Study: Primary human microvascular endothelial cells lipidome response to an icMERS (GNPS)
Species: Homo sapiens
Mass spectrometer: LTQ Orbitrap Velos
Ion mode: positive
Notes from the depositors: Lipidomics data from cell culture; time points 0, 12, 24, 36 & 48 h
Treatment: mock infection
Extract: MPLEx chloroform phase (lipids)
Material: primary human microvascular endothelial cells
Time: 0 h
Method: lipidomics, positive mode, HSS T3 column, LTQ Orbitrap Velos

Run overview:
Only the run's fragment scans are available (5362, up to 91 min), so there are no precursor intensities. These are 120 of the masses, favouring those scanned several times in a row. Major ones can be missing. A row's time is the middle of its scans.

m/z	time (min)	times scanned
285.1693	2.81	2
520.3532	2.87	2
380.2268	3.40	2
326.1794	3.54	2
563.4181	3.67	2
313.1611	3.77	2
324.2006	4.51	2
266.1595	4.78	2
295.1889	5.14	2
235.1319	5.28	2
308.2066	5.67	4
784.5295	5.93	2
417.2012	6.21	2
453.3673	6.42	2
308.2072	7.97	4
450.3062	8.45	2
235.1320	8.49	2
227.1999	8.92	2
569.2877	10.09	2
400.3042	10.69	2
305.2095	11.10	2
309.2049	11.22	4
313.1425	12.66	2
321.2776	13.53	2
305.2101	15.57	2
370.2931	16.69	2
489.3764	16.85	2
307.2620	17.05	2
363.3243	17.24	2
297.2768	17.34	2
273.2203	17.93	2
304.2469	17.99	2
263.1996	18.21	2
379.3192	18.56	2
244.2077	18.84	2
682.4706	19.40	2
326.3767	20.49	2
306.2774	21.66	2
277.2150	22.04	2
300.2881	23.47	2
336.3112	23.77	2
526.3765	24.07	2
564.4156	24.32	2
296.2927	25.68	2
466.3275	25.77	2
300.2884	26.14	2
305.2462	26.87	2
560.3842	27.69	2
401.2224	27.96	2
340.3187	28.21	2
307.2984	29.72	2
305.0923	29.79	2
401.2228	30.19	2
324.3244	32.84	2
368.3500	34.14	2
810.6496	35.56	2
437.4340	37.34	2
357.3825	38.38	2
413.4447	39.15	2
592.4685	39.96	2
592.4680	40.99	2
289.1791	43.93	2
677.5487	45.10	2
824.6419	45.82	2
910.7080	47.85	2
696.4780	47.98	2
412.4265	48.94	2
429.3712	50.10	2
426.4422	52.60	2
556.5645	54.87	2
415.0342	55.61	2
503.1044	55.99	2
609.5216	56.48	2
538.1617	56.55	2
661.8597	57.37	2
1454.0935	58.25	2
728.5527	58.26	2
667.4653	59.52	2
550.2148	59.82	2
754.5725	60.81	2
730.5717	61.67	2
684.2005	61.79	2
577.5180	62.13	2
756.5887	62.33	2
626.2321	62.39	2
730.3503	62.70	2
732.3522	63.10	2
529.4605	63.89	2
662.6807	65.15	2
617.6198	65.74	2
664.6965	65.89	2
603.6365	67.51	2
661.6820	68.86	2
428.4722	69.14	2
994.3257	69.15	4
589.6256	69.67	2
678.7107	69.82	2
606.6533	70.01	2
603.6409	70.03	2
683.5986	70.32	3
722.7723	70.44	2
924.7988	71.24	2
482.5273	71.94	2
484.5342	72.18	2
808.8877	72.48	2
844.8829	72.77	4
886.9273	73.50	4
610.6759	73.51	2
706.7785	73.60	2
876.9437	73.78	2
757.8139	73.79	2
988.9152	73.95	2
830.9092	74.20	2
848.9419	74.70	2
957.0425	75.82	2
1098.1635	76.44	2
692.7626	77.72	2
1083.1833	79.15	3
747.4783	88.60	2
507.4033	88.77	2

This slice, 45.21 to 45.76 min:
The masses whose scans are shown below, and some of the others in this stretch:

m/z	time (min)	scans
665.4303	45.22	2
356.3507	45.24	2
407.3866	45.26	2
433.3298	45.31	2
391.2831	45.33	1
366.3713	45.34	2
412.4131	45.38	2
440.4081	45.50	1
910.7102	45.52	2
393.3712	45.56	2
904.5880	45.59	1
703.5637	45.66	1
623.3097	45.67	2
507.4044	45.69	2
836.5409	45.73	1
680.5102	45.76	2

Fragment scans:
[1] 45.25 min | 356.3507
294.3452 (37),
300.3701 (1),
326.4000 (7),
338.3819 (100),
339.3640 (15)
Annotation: The ion is C22H46NO2+. Much of the strong signal is not assigned to this ion.

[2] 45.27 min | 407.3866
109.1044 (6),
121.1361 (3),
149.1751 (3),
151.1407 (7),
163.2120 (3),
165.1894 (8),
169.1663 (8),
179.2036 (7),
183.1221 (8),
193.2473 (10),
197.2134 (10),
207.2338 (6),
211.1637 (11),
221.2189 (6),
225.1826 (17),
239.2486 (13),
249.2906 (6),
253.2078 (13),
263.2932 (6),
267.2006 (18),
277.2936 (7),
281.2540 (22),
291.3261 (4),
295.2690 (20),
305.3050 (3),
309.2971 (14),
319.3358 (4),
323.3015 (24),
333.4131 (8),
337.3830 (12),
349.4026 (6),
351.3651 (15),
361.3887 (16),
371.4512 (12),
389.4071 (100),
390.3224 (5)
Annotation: The ion is C27H51O2+. This scan alone may not settle the call. Much of the strong signal is not assigned to this ion.

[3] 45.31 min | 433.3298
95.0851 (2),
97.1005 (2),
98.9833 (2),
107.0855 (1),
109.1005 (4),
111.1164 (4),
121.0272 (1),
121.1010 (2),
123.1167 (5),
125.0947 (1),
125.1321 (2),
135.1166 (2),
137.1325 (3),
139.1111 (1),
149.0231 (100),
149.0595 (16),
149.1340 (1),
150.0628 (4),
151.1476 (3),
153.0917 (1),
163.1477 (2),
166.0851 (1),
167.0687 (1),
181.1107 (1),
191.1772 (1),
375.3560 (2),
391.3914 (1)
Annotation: Likely formula C27H44O4 ([M+H]+, ion C27H45O4+). Likely class: Benzene and substituted derivatives.
Annotated peaks: 109.1005 C8H13+; 123.1167 C9H15+; 149.0231 C8H5O3+; 149.0595 C9H9O2+

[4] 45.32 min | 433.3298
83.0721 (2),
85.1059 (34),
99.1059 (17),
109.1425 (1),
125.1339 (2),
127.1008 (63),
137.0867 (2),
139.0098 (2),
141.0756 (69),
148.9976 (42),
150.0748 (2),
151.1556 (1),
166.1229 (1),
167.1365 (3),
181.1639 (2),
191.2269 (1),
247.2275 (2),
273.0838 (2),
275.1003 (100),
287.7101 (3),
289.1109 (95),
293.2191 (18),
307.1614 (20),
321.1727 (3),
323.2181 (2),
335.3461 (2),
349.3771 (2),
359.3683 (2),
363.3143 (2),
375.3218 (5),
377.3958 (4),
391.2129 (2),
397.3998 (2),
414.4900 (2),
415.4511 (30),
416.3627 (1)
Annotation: The ion is C27H45O4+. This scan alone may not settle the call. Much of the strong signal is not assigned to this ion.

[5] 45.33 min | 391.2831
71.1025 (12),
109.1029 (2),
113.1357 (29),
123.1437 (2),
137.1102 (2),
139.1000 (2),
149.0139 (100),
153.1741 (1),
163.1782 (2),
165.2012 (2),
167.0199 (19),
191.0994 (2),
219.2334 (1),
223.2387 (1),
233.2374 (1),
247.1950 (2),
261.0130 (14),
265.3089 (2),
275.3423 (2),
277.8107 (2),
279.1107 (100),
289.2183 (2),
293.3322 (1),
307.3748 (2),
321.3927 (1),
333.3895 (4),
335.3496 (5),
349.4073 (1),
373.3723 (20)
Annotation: Ion formula probably C24H39O4+. This scan alone may not settle the call. Much of the strong signal is not assigned to this ion.

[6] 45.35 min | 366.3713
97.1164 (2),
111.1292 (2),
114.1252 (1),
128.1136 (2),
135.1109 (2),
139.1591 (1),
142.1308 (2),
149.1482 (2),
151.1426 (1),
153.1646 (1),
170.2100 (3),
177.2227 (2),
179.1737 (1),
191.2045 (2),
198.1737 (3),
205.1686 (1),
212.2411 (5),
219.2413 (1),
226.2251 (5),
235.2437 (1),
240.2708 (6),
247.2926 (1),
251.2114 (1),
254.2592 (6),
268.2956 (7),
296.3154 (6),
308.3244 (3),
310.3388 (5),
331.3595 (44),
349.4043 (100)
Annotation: The ion is C24H48NO+. This scan alone may not settle the call. Much of the strong signal is not assigned to this ion.

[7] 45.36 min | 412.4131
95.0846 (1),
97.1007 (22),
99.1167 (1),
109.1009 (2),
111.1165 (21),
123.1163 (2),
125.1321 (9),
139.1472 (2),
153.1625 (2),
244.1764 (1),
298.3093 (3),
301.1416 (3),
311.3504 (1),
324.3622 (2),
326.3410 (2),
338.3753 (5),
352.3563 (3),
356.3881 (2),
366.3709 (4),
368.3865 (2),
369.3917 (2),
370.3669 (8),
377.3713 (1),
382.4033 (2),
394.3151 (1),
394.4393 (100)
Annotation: Ion formula probably C26H54NO2+. This scan alone may not settle the call.

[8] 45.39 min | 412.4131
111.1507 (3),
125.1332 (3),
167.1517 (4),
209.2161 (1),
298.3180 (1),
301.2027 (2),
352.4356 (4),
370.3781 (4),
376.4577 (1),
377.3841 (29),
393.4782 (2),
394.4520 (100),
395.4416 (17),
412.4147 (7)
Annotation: Ion formula probably C26H54NO2+. This scan alone may not settle the call. Much of the strong signal is not assigned to this ion.

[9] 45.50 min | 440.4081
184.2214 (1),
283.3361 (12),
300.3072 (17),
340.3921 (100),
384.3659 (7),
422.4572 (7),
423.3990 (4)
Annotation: Ion formula probably C27H54NO3+. This scan alone may not settle the call.
Annotated peaks: 283.3361 C20H43+; 340.3921 C23H50N+

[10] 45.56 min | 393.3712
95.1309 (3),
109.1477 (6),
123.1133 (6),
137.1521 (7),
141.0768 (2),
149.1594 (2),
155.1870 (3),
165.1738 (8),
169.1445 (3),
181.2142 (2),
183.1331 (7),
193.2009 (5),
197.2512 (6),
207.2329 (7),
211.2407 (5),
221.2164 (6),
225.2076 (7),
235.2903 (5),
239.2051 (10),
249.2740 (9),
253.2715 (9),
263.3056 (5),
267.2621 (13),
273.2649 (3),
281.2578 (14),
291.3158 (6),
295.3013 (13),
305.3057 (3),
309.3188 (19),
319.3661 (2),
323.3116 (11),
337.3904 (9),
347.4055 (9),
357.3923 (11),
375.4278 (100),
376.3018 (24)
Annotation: Ion formula probably C26H49O2+. This scan alone may not settle the call. Much of the strong signal is not assigned to this ion.

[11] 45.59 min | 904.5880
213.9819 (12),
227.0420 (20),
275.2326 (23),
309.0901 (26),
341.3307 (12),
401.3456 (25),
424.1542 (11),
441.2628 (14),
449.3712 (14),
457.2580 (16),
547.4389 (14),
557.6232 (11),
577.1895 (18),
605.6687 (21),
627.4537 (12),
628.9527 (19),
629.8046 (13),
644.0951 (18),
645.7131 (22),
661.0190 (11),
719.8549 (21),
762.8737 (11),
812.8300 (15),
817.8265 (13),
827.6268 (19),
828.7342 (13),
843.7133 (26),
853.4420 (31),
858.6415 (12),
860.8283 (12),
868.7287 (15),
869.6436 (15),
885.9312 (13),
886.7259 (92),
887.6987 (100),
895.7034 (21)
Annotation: Ion formula probably C47H87NO13P+. Much of the strong signal is not assigned to this ion.

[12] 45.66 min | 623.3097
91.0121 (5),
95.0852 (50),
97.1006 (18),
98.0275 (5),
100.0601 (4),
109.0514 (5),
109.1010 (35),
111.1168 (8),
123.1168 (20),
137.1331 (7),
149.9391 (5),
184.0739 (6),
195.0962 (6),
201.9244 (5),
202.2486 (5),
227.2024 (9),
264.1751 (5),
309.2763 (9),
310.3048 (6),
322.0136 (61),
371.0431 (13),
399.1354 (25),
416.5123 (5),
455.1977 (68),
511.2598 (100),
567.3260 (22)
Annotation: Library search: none. No confident formula. By mass alone: 123.1168 C9H15+, 111.1168 C8H15+, 109.1010 C8H13+, 97.1006 C7H13+, 95.0852 C7H11+.

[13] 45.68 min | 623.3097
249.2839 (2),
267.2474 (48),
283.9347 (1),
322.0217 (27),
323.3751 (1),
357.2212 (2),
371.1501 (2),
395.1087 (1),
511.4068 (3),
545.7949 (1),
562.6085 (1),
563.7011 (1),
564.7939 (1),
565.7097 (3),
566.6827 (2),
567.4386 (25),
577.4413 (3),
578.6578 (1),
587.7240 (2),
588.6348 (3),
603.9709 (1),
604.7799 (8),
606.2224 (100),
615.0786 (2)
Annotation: Ion formula probably C38H43N2O6+. Much of the strong signal is not assigned to this ion.

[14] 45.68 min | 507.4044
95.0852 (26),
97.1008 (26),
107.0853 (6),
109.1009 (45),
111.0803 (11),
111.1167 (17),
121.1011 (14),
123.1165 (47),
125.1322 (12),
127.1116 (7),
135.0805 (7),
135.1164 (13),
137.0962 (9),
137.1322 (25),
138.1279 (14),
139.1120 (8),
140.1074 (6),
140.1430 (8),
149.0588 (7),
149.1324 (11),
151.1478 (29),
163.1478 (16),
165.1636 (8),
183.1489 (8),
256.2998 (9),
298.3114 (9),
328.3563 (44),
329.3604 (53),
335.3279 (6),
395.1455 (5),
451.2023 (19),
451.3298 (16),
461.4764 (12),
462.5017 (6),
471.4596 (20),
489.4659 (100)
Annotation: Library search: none. No confident formula. By mass alone: 165.1636 C12H21+, 163.1478 C12H19+, 151.1478 C11H19+, 149.1324 C11H17+, 140.1430 C9H18N+, 140.1074 C8H14NO+, 139.1120 C9H15O+, 138.1279 C9H16N+, 137.1322 C10H17+, 137.0962 C9H13O+, 135.1164 C10H15+, 135.0805 C9H11O+, 127.1116 C8H15O+, 125.1322 C9H17+, 123.1165 C9H15+, 121.1011 C9H13+, 111.1167 C8H15+, 111.0803 C7H11O+, 109.1009 C8H13+, 107.0853 C8H11+, 97.1008 C7H13+, 95.0852 C7H11+.

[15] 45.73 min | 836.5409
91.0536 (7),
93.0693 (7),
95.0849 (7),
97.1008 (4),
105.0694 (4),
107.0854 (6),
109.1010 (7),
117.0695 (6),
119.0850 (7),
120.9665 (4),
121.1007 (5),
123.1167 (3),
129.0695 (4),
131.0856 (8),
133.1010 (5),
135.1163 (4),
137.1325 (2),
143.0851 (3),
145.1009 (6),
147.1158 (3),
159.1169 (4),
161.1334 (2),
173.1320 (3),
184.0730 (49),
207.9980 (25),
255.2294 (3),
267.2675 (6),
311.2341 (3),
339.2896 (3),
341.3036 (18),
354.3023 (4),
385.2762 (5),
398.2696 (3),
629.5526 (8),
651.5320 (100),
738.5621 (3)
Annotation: Level 3: PS 40:6 | C46H78NO10P | [M+H]+. Sum composition; the individual chains are not resolved.
Annotated peaks: 91.0536 C7H7+; 93.0693 C7H9+; 95.0849 C7H11+; 97.1008 C7H13+; 105.0694 C8H9+; 107.0854 C8H11+; 109.1010 C8H13+; 117.0695 C9H9+; 119.0850 C9H11+; 121.1007 C9H13+; 131.0856 C10H11+; 133.1010 C10H13+; 145.1009 C11H13+; 159.1169 C12H15+; 267.2675 C18H35O+; 341.3036 C21H41O3+

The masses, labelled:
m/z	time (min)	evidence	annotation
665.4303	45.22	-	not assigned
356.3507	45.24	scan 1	probably C22H46NO2+ (the spectrum may be mixed)
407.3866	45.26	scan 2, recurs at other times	probably C27H51O2+ (the spectrum may be mixed) (perhaps background, or a peak's tail)
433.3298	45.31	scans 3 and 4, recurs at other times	probably C27H44O4 [M+H]+ (perhaps background, or a peak's tail)
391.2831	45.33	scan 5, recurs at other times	tentatively C24H39O4+ (the spectrum may be mixed) (perhaps background, or a peak's tail)
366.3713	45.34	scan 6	probably C24H48NO+ (the spectrum may be mixed)
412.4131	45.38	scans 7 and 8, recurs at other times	tentatively C26H54NO2+ (perhaps background, or a peak's tail)
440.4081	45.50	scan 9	tentatively C27H54NO3+
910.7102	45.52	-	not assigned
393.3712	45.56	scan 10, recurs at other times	tentatively C26H49O2+ (the spectrum may be mixed) (perhaps background, or a peak's tail)
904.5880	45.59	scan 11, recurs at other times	tentatively C47H87NO13P+ (the spectrum may be mixed) (perhaps background, or a peak's tail)
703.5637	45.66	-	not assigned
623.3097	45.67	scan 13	tentatively C38H43N2O6+ (the spectrum may be mixed)
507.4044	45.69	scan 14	not assigned
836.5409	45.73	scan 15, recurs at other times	PS 40:6, C46H78NO10P [M+H]+ (perhaps background, or a peak's tail)
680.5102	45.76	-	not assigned